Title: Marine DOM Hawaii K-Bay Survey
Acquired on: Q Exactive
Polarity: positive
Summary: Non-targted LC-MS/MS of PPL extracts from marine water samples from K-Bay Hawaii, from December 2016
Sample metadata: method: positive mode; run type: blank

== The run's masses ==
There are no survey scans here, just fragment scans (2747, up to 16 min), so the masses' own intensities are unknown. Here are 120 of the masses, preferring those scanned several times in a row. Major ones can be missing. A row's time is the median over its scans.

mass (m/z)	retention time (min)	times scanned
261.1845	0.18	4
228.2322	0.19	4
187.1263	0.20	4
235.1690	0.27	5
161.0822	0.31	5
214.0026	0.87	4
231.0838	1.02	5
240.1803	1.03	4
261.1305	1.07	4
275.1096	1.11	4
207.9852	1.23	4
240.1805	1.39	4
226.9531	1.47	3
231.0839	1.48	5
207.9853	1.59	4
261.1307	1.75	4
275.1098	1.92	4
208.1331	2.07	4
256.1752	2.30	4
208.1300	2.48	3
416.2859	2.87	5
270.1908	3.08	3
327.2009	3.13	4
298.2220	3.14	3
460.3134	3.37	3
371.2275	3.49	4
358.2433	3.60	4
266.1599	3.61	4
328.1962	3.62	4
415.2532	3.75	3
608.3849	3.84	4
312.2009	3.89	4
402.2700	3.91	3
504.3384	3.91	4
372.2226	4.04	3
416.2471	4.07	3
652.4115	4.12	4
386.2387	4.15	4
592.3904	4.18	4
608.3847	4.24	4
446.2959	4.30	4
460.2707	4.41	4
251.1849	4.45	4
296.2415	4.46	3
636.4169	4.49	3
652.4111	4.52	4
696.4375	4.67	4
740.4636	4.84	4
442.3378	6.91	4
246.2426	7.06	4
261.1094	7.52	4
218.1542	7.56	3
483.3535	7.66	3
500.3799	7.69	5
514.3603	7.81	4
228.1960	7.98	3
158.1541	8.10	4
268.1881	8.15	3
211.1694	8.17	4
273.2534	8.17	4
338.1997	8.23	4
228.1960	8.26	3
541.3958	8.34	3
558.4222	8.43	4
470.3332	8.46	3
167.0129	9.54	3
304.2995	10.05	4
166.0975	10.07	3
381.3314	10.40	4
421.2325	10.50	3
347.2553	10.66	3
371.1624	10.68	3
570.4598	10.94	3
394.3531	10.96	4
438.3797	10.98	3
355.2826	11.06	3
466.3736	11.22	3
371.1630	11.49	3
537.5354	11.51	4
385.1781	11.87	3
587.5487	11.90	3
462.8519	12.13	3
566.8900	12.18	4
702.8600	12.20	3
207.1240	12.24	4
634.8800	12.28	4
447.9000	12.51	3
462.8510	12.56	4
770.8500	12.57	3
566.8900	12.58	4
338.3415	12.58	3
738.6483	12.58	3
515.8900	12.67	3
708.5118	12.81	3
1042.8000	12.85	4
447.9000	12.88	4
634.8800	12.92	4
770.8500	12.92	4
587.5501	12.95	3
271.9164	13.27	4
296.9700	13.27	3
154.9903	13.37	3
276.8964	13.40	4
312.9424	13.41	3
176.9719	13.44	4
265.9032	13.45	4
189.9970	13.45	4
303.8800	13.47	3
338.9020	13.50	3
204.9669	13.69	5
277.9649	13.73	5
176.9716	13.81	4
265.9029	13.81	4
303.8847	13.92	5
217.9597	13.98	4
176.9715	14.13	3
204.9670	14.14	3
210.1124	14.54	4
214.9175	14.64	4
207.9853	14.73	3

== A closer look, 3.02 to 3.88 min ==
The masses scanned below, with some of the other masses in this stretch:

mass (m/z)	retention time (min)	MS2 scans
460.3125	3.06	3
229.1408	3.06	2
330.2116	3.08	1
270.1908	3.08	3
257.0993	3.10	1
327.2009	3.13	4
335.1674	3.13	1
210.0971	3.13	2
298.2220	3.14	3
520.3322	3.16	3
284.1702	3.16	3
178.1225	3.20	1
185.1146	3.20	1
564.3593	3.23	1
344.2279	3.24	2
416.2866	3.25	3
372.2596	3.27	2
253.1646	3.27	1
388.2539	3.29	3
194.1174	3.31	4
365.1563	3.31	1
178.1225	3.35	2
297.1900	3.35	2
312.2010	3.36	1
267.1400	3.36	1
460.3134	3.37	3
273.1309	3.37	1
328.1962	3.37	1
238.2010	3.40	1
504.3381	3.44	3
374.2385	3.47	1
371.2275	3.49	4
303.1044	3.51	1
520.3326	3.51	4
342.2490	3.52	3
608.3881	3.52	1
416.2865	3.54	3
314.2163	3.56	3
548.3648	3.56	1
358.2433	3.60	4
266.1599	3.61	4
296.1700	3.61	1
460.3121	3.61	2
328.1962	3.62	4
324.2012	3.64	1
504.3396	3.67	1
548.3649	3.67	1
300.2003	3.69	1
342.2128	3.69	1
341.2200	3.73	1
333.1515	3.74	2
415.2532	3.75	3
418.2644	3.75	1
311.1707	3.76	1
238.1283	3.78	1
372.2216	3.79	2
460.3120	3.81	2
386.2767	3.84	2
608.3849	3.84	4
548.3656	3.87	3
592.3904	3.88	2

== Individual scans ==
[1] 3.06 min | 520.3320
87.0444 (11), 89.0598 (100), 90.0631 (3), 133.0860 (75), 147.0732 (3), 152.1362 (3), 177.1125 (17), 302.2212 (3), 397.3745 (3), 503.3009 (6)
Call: [M+NH4]+, C22H46O12, OCCOCCOCCOCCOCCOCCOCCOCCOCCOCCOCCO, undecaethylene glycol [level 2]. Compound class: Organic oxygen compounds > Organooxygen compounds.
Peak formulas, by exact mass:
- 177.1125 C8H17O4+ (*CCOCCOCCOCCO)
- 133.0860 C6H13O3+ (*CCOCCOCCO)
- 89.0598 C4H9O2+ (*CCOCCO)
- 87.0444 C4H7O2+

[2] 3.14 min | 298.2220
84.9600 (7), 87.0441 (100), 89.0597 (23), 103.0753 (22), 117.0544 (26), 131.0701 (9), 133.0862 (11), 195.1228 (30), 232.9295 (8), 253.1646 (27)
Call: Neutral losses: C2H7N to 253.1646. By mass alone: 89.0597 C4H9O2+, 87.0441 C4H7O2+.

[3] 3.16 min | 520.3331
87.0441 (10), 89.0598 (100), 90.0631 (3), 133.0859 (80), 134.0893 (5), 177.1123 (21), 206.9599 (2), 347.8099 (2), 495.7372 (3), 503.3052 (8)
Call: [M+NH4]+ of undecaethylene glycol (C22H46O12); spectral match. OCCOCCOCCOCCOCCOCCOCCOCCOCCOCCOCCO. (Organic oxygen compounds > Organooxygen compounds).
Peak formulas, by exact mass:
- 503.3052 C22H47O12+
- 177.1123 C8H17O4+ (*CCOCCOCCOCCO)
- 133.0859 C6H13O3+ (*CCOCCOCCO)
- 89.0598 C4H9O2+ (*CCOCCO)
- 87.0441 C4H7O2+

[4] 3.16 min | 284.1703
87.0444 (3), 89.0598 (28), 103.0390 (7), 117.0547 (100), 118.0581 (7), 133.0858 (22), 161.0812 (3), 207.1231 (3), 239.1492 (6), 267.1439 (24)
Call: Tentatively COC(=O)COCCOCCOCCOCCO (C11H22O7, [M+NH4]+). Class: Carboxylic acids and derivatives.
Chance of each structure for C11H22O7 [M+NH4]+:
- COC(=O)COCCOCCOCCOCCO (0.69)
- none of these (0.31)
Peak formulas, by exact mass:
- 267.1439 C11H23O7+
- 239.1492 C10H23O6+
- 133.0858 C6H13O3+
- 117.0547 C5H9O3+
- 103.0390 C4H7O3+
- 89.0598 C4H9O2+

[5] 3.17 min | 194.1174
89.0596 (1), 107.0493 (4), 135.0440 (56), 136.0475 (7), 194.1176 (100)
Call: Composition C11H16NO2+; not identified further.
Peak formulas, by exact mass:
- 194.1176 C11H16NO2+ (precursor)
- 135.0440 C8H7O2+
- 107.0493 C7H7O+

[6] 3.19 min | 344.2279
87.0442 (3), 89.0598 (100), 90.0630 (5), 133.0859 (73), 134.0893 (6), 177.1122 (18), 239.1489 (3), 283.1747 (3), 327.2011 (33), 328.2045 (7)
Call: [M+NH4]+ of C14H30O8: heptaethylene glycol, OCCOCCOCCOCCOCCOCCOCCO. Class: Organooxygen compounds.
Chance of each structure for C14H30O8 [M+NH4]+:
- heptaethylene glycol, OCCOCCOCCOCCOCCOCCOCCO (0.96)
- none of these (0.04)
Peak formulas, by exact mass:
- 327.2011 C14H31O8+
- 177.1122 C8H17O4+ (*CCOCCOCCOCCO)
- 133.0859 C6H13O3+ (*CCOCCOCCO)
- 89.0598 C4H9O2+ (*CCOCCO)

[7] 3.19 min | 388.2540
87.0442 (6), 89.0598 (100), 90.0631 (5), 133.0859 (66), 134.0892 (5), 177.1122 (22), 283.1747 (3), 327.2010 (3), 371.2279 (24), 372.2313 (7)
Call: [M+NH4]+ of C16H34O9: Octaethylene glycol, OCCOCCOCCOCCOCCOCCOCCOCCO. Class: Organooxygen compounds.
Chance of each structure for C16H34O9 [M+NH4]+:
- Octaethylene glycol, OCCOCCOCCOCCOCCOCCOCCOCCO (0.90)
- none of these (0.10)
Peak formulas, by exact mass:
- 371.2279 C16H35O9+
- 177.1122 C8H17O4+ (*CCOCCOCCOCCO)
- 133.0859 C6H13O3+ (*CCOCCOCCO)
- 89.0598 C4H9O2+ (*CCOCCO)
- 87.0442 C4H7O2+

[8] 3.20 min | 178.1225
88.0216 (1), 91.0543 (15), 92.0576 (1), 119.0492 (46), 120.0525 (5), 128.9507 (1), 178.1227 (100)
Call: Composition C11H16NO+; not identified further.
Peak formulas, by exact mass:
- 178.1227 C11H16NO+ (precursor)
- 119.0492 C8H7O+
- 91.0543 C7H7+

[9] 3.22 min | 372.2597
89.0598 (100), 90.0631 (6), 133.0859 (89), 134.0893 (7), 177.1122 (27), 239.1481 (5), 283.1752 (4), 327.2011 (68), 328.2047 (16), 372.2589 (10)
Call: Ion C16H38NO8+, likely [M+NH4]+ of C16H34O8; structure open. Class: Organooxygen compounds.
Chance of each structure for C16H34O8 [M+NH4]+:
- CCOCCOCCOCCOCCOCCOCCOCCO (0.20)
- none of these (0.80)
Peak formulas, by exact mass:
- 372.2589 C16H38NO8+ (precursor)
- 327.2011 C14H31O8+
- 283.1752 C12H27O7+
- 239.1481 C10H23O6+
- 177.1122 C8H17O4+
- 133.0859 C6H13O3+
- 89.0598 C4H9O2+

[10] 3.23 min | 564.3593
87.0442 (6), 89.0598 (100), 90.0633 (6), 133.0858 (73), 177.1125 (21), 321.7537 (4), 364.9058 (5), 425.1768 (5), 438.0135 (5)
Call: [M+NH4]+ of C24H50O13: dodecaethylene glycol, OCCOCCOCCOCCOCCOCCOCCOCCOCCOCCOCCOCCO. Class: Organooxygen compounds.
Chance of each structure for C24H50O13 [M+NH4]+:
- dodecaethylene glycol, OCCOCCOCCOCCOCCOCCOCCOCCOCCOCCOCCOCCO (0.96)
- none of these (0.04)
Peak formulas, by exact mass:
- 177.1125 C8H17O4+ (*CCOCCOCCOCCO)
- 133.0858 C6H13O3+ (*CCOCCOCCO)
- 89.0598 C4H9O2+ (*CCOCCO)
- 87.0442 C4H7O2+

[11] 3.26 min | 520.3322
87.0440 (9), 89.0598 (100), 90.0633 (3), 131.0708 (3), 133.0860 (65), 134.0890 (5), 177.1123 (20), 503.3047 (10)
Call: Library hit: undecaethylene glycol; C22H46O12; [M+NH4]+; OCCOCCOCCOCCOCCOCCOCCOCCOCCOCCOCCO. Class: Organic oxygen compounds > Organooxygen compounds.
Peak formulas, by exact mass:
- 503.3047 C22H47O12+
- 177.1123 C8H17O4+ (*CCOCCOCCOCCO)
- 133.0860 C6H13O3+ (*CCOCCOCCO)
- 131.0708 C6H11O3+
- 89.0598 C4H9O2+ (*CCOCCO)
- 87.0440 C4H7O2+

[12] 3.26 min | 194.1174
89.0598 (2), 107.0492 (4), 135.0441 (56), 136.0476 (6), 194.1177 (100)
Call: Composition C11H16NO2+; not identified further.
Peak formulas, by exact mass:
- 194.1177 C11H16NO2+ (precursor)
- 135.0441 C8H7O2+
- 107.0492 C7H7O+

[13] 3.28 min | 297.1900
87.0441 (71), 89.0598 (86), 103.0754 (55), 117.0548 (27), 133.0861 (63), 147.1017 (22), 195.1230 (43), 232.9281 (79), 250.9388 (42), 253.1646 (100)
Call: Ion C13H29O7+, likely [M+H]+ of C13H28O7; structure open. Class: Organooxygen compounds.
Chance of each structure for C13H28O7 [M+H]+:
- OCCCOCCOCCOCCOCCOCCO (0.14)
- hexaethylene glycol monomethyl ether, COCCOCCOCCOCCOCCOCCO (0.12)
- CC(CO)OCCOCCOCCOCCOCCO (in silico) (0.08)
- CC(O)COCCOCCOCCOCCOCCO (0.07)
- none of these (0.59)
Peak formulas, by exact mass:
- 253.1646 C11H25O6+
- 195.1230 C8H19O5+
- 147.1017 C7H15O3+
- 133.0861 C6H13O3+
- 117.0548 C5H9O3+
- 103.0754 C5H11O2+
- 89.0598 C4H9O2+
- 87.0441 C4H7O2+

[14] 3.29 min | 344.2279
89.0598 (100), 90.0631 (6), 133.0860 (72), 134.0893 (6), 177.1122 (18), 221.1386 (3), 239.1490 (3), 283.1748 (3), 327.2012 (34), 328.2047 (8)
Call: [M+NH4]+ of C14H30O8: heptaethylene glycol, OCCOCCOCCOCCOCCOCCOCCO. Class: Organooxygen compounds.
Chance of each structure for C14H30O8 [M+NH4]+:
- heptaethylene glycol, OCCOCCOCCOCCOCCOCCOCCO (0.96)
- none of these (0.04)
Peak formulas, by exact mass:
- 327.2012 C14H31O8+
- 177.1122 C8H17O4+ (*CCOCCOCCOCCO)
- 133.0860 C6H13O3+ (*CCOCCOCCO)
- 89.0598 C4H9O2+ (*CCOCCO)

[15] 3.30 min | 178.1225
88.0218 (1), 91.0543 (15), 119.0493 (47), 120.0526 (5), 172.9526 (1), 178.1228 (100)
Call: Composition C11H16NO+; not identified further.
Peak formulas, by exact mass:
- 178.1228 C11H16NO+ (precursor)
- 119.0493 C8H7O+
- 91.0543 C7H7+

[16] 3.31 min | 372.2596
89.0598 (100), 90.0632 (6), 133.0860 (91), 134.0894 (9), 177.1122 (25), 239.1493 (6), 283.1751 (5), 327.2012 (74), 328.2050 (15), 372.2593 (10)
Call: Ion C16H38NO8+, likely [M+NH4]+ of C16H34O8; structure open. Class: Organooxygen compounds.
Chance of each structure for C16H34O8 [M+NH4]+:
- CCOCCOCCOCCOCCOCCOCCOCCO (0.20)
- none of these (0.80)
Peak formulas, by exact mass:
- 372.2593 C16H38NO8+ (precursor)
- 327.2012 C14H31O8+
- 283.1751 C12H27O7+
- 239.1493 C10H23O6+
- 177.1122 C8H17O4+
- 133.0860 C6H13O3+
- 89.0598 C4H9O2+

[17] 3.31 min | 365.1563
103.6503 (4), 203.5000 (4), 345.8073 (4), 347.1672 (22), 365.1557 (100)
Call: Composition C14H30KO8+; not identified further. Another ion of the same compound would help confirm this.

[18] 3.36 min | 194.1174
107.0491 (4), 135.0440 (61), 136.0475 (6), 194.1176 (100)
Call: Composition C11H16NO2+; not identified further.
Peak formulas, by exact mass:
- 194.1176 C11H16NO2+ (precursor)
- 135.0440 C8H7O2+
- 107.0491 C7H7O+

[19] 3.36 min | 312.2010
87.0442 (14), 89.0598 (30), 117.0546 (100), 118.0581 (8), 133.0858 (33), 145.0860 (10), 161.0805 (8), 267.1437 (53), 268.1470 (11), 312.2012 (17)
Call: Ion C13H30NO7+, likely [M+NH4]+ of C13H26O7; structure open.
Chance of each structure for C13H26O7 [M+NH4]+:
- CCOCCOCCOCCOCCOCC(=O)OC (0.08)
- CCOC(=O)CCOCCOCCOCCOCCO (0.07)
- none of these (0.85)
Peak formulas, by exact mass:
- 312.2012 C13H30NO7+ (precursor)
- 267.1437 C11H23O7+
- 161.0805 C7H13O4+
- 145.0860 C7H13O3+
- 133.0858 C6H13O3+
- 117.0546 C5H9O3+
- 89.0598 C4H9O2+
- 87.0442 C4H7O2+

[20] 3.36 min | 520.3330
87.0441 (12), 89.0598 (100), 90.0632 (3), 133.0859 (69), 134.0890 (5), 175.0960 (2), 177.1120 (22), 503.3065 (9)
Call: Neutral formula C22H46O12 ([M+NH4]+); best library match undecaethylene glycol, SMILES OCCOCCOCCOCCOCCOCCOCCOCCOCCOCCOCCO. Class: Organic oxygen compounds / Organooxygen compounds.
Peak formulas, by exact mass:
- 503.3065 C22H47O12+
- 177.1120 C8H17O4+ (*CCOCCOCCOCCO)
- 175.0960 C8H15O4+
- 133.0859 C6H13O3+ (*CCOCCOCCO)
- 89.0598 C4H9O2+ (*CCOCCO)
- 87.0441 C4H7O2+

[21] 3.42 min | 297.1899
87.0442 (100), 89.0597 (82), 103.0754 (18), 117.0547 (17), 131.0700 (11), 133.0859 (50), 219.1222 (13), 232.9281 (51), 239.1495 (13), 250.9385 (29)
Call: Ion C13H29O7+, likely [M+H]+ of C13H28O7; structure open. Class: Organooxygen compounds.
Chance of each structure for C13H28O7 [M+H]+:
- OCCCOCCOCCOCCOCCOCCO (0.14)
- hexaethylene glycol monomethyl ether, COCCOCCOCCOCCOCCOCCO (0.12)
- CC(CO)OCCOCCOCCOCCOCCO (in silico) (0.08)
- CC(O)COCCOCCOCCOCCOCCO (0.07)
- none of these (0.59)
Peak formulas, by exact mass:
- 239.1495 C10H23O6+
- 219.1222 C10H19O5+
- 133.0859 C6H13O3+
- 131.0700 C6H11O3+
- 117.0547 C5H9O3+
- 103.0754 C5H11O2+
- 89.0597 C4H9O2+
- 87.0442 C4H7O2+

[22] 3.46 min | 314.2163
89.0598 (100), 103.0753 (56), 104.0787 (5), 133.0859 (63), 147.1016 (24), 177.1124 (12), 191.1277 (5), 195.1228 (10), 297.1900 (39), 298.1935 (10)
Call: Ion C13H32NO7+, likely [M+NH4]+ of C13H28O7; structure open.
Chance of each structure for C13H28O7 [M+NH4]+:
- hexaethylene glycol monomethyl ether, COCCOCCOCCOCCOCCOCCO (0.50)
- none of these (0.50)
Peak formulas, by exact mass:
- 297.1900 C13H29O7+
- 195.1228 C8H19O5+
- 147.1016 C7H15O3+
- 133.0859 C6H13O3+
- 103.0753 C5H11O2+
- 89.0598 C4H9O2+

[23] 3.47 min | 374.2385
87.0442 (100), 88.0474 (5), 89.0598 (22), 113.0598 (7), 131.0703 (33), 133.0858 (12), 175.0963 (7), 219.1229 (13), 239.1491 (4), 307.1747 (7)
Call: Tentative composition C15H36NO9+.
Chance of each structure for C15H32O9 [M+NH4]+:
- COC(O)COCCOCCOCCOCCOCCOCCO (0.41)
- none of these (0.59)
Peak formulas, by exact mass:
- 307.1747 C14H27O7+
- 239.1491 C10H23O6+
- 175.0963 C8H15O4+
- 133.0858 C6H13O3+
- 131.0703 C6H11O3+
- 113.0598 C6H9O2+
- 89.0598 C4H9O2+
- 87.0442 C4H7O2+

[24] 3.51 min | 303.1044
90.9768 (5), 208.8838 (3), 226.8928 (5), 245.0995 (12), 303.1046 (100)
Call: Tentative composition C11H20NaO8+.

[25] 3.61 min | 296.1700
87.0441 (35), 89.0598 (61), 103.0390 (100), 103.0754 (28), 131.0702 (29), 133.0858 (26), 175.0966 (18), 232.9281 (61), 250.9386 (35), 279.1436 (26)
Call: Tentatively 1,4,7,10,13,16-hexaoxacyclooctadecan-2-one, O=C1COCCOCCOCCOCCOCCO1 (C12H22O7, [M+NH4]+).
Chance of each structure for C12H22O7 [M+NH4]+:
- 1,4,7,10,13,16-hexaoxacyclooctadecan-2-one, O=C1COCCOCCOCCOCCOCCO1 (0.63)
- none of these (0.37)
Peak formulas, by exact mass:
- 279.1436 C12H23O7+
- 175.0966 C8H15O4+
- 133.0858 C6H13O3+
- 131.0702 C6H11O3+
- 103.0754 C5H11O2+
- 103.0390 C4H7O3+
- 89.0598 C4H9O2+
- 87.0441 C4H7O2+

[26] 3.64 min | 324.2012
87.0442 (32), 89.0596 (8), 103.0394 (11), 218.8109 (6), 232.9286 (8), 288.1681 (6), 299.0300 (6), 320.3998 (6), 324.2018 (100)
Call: Composition C14H30NO7+; not identified further. Another ion of the same compound would help confirm this.
Peak formulas, by exact mass:
- 324.2018 C14H30NO7+ (precursor)
- 103.0394 C4H7O3+
- 89.0596 C4H9O2+
- 87.0442 C4H7O2+

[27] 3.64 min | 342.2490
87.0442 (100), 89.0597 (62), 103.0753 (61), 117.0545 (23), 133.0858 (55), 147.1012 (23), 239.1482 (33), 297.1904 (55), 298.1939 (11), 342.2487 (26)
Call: Ion C15H36NO7+, likely [M+NH4]+ of C15H32O7; structure open.
Peak formulas, by exact mass:
- 342.2487 C15H36NO7+ (precursor)
- 297.1904 C13H29O7+
- 239.1482 C10H23O6+
- 147.1012 C7H15O3+
- 133.0858 C6H13O3+
- 117.0545 C5H9O3+
- 103.0753 C5H11O2+
- 89.0597 C4H9O2+
- 87.0442 C4H7O2+

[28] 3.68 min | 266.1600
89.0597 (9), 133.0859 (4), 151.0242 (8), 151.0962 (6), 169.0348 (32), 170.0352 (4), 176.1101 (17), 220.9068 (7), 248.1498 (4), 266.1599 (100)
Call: Tentative composition C11H24NO6+. Another ion of the same compound would help confirm this.

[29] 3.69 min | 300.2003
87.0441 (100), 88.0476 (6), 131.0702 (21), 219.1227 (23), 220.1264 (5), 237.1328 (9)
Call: Tentatively Hexaethylene glycol, OCCOCCOCCOCCOCCOCCO (C12H26O7, [M+NH4]+).
Chance of each structure for C12H26O7 [M+NH4]+:
- Hexaethylene glycol, OCCOCCOCCOCCOCCOCCO (0.61)
- none of these (0.39)
Peak formulas, by exact mass:
- 237.1328 C10H21O6+
- 219.1227 C10H19O5+
- 131.0702 C6H11O3+
- 87.0441 C4H7O2+

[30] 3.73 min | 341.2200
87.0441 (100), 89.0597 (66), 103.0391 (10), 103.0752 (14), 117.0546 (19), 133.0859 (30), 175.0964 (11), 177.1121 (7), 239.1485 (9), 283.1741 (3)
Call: By mass alone: 133.0859 C6H13O3+, 117.0546 C5H9O3+, 103.0752 C5H11O2+, 103.0391 C4H7O3+, 89.0597 C4H9O2+, 87.0441 C4H7O2+.

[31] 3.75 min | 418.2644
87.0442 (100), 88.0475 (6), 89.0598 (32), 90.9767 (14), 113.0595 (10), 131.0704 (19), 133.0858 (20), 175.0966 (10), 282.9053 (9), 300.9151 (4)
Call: Tentatively COC(O)COCCOCCOCCOCCOCCOCCOCCO or a related isomer (C17H36O10, [M+NH4]+).
Chance of each structure for C17H36O10 [M+NH4]+:
- COC(O)COCCOCCOCCOCCOCCOCCOCCO (0.17)
- none of these (0.83)
Peak formulas, by exact mass:
- 175.0966 C8H15O4+
- 133.0858 C6H13O3+
- 131.0704 C6H11O3+
- 113.0595 C6H9O2+
- 89.0598 C4H9O2+
- 87.0442 C4H7O2+

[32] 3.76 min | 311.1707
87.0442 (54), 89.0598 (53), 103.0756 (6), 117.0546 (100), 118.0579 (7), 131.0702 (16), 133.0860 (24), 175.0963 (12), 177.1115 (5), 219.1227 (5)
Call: Tentatively COC(=O)COCCOCCOCCOCCOCCO (C13H26O8, [M+H]+). Class: Carboxylic acids and derivatives.
Chance of each structure for C13H26O8 [M+H]+:
- COC(=O)COCCOCCOCCOCCOCCO (0.61)
- none of these (0.39)
Peak formulas, by exact mass:
- 219.1227 C10H19O5+
- 177.1115 C8H17O4+
- 175.0963 C8H15O4+
- 133.0860 C6H13O3+
- 131.0702 C6H11O3+
- 117.0546 C5H9O3+
- 103.0756 C5H11O2+
- 89.0598 C4H9O2+
- 87.0442 C4H7O2+

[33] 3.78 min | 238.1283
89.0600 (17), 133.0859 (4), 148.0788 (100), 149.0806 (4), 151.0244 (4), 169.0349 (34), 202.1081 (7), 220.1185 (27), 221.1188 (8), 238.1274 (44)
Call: Neutral losses: H2O to 220.1185. By mass alone: 89.0600 C4H9O2+.

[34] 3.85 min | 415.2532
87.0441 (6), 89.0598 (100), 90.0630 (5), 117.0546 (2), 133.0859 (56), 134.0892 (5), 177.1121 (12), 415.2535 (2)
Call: Formula C18H38O10, ion [M+H]+. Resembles Nonaethylene glycol (OCCOCCOCCOCCOCCOCCOCCOCCOCCO) but not peak for peak; possibly an isomer. Compound class: Organic oxygen compounds > Organooxygen compounds.
Peak formulas, by exact mass:
- 415.2535 C18H39O10+ (precursor)
- 177.1121 C8H17O4+
- 133.0859 C6H13O3+
- 89.0598 C4H9O2+
- 87.0441 C4H7O2+

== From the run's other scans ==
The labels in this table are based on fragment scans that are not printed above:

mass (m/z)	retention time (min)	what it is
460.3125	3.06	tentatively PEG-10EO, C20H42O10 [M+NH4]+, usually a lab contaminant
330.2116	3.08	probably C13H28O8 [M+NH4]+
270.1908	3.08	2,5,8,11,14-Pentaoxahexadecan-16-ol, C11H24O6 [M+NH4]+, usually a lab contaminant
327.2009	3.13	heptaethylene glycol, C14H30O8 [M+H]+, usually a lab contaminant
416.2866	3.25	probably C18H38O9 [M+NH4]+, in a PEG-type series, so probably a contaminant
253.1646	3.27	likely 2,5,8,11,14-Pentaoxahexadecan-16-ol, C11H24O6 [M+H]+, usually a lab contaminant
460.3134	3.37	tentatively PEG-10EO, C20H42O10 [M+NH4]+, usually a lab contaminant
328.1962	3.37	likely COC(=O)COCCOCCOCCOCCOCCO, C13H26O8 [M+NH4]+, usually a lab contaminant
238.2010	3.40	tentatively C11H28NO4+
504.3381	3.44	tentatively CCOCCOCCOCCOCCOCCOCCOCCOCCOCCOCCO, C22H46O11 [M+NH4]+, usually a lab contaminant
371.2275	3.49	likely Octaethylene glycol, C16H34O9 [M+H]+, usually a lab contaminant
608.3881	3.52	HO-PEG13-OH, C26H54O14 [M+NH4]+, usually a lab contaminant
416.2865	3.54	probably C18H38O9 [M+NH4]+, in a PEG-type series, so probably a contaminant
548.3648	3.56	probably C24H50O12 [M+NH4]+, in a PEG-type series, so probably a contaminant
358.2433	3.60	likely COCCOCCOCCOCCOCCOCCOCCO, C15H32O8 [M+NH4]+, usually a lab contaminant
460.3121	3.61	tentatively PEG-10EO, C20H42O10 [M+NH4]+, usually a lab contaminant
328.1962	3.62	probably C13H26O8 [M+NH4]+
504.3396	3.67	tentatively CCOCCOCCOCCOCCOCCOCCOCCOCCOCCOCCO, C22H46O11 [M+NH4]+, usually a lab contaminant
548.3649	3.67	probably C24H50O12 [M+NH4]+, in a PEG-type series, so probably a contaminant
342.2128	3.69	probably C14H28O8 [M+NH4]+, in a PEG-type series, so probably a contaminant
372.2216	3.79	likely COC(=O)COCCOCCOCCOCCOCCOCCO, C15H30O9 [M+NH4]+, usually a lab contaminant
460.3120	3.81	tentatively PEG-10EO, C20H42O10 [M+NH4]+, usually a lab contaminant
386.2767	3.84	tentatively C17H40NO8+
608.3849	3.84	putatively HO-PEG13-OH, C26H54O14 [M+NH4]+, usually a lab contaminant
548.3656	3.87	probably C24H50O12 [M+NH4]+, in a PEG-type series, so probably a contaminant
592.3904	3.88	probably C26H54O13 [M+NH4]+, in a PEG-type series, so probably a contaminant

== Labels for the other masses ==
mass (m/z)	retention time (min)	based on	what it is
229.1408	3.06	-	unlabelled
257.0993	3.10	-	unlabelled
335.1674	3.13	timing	probably [M+Na]+ of the molecule that gives 330.2116 (C13H28O8)
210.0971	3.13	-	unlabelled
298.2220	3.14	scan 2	unlabelled
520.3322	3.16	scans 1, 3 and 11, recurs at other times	putatively undecaethylene glycol, C22H46O12 [M+NH4]+, usually a lab contaminant (perhaps background, or a peak's tail)
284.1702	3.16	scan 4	tentatively COC(=O)COCCOCCOCCOCCO, C11H22O7 [M+NH4]+, usually a lab contaminant
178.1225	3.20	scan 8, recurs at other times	C11H16NO+ (perhaps background, or a peak's tail)
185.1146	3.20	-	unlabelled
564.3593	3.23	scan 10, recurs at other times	dodecaethylene glycol, C24H50O13 [M+NH4]+, usually a lab contaminant (perhaps background, or a peak's tail)
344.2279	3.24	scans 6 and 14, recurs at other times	heptaethylene glycol, C14H30O8 [M+NH4]+, usually a lab contaminant (perhaps background, or a peak's tail)
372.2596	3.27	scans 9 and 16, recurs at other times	probably C16H34O8 [M+NH4]+ (perhaps background, or a peak's tail)
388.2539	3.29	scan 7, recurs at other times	Octaethylene glycol, C16H34O9 [M+NH4]+, usually a lab contaminant (perhaps background, or a peak's tail)
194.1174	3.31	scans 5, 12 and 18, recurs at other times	C11H16NO2+ (perhaps background, or a peak's tail)
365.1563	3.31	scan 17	probably C14H30KO8+
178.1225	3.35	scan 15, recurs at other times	C11H16NO+ (perhaps background, or a peak's tail)
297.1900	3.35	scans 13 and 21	probably C13H28O7 [M+H]+
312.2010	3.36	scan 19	probably C13H26O7 [M+NH4]+
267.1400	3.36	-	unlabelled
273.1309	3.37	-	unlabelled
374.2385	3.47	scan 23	tentatively C15H36NO9+
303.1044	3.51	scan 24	tentatively C11H20NaO8+
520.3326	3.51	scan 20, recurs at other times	putatively undecaethylene glycol, C22H46O12 [M+NH4]+, usually a lab contaminant (perhaps background, or a peak's tail)
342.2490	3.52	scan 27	probably C15H32O7 [M+NH4]+
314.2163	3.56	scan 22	probably C13H28O7 [M+NH4]+, in a PEG-type series, so probably a contaminant
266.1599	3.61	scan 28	tentatively C11H24NO6+
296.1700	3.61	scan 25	tentatively 1,4,7,10,13,16-hexaoxacyclooctadecan-2-one, C12H22O7 [M+NH4]+, usually a lab contaminant
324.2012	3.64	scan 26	probably C14H30NO7+
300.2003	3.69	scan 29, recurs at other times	tentatively Hexaethylene glycol, C12H26O7 [M+NH4]+, usually a lab contaminant (perhaps background, or a peak's tail)
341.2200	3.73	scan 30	unlabelled
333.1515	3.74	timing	probably [M+Na]+ of the molecule that gives 311.1707 (tentatively COC(=O)COCCOCCOCCOCCOCCO), usually a lab contaminant
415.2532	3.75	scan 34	tentatively Nonaethylene glycol or an isomer, C18H38O10 [M+H]+, usually a lab contaminant
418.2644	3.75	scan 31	tentatively COC(O)COCCOCCOCCOCCOCCOCCOCCO or an isomer, C17H36O10 [M+NH4]+, usually a lab contaminant
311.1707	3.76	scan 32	tentatively COC(=O)COCCOCCOCCOCCOCCO, C13H26O8 [M+H]+, usually a lab contaminant
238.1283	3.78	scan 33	unlabelled

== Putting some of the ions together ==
- At 3.08 min, 2 masses probably come from one molecule, C13H28O8: 330.2116 [M+NH4]+ and 335.1674 [M+Na]+.
- At 3.76 min, 2 masses probably come from one molecule, tentatively COC(=O)COCCOCCOCCOCCOCCO (C13H26O8), usually a lab contaminant: 311.1707 [M+H]+ and 333.1515 [M+Na]+.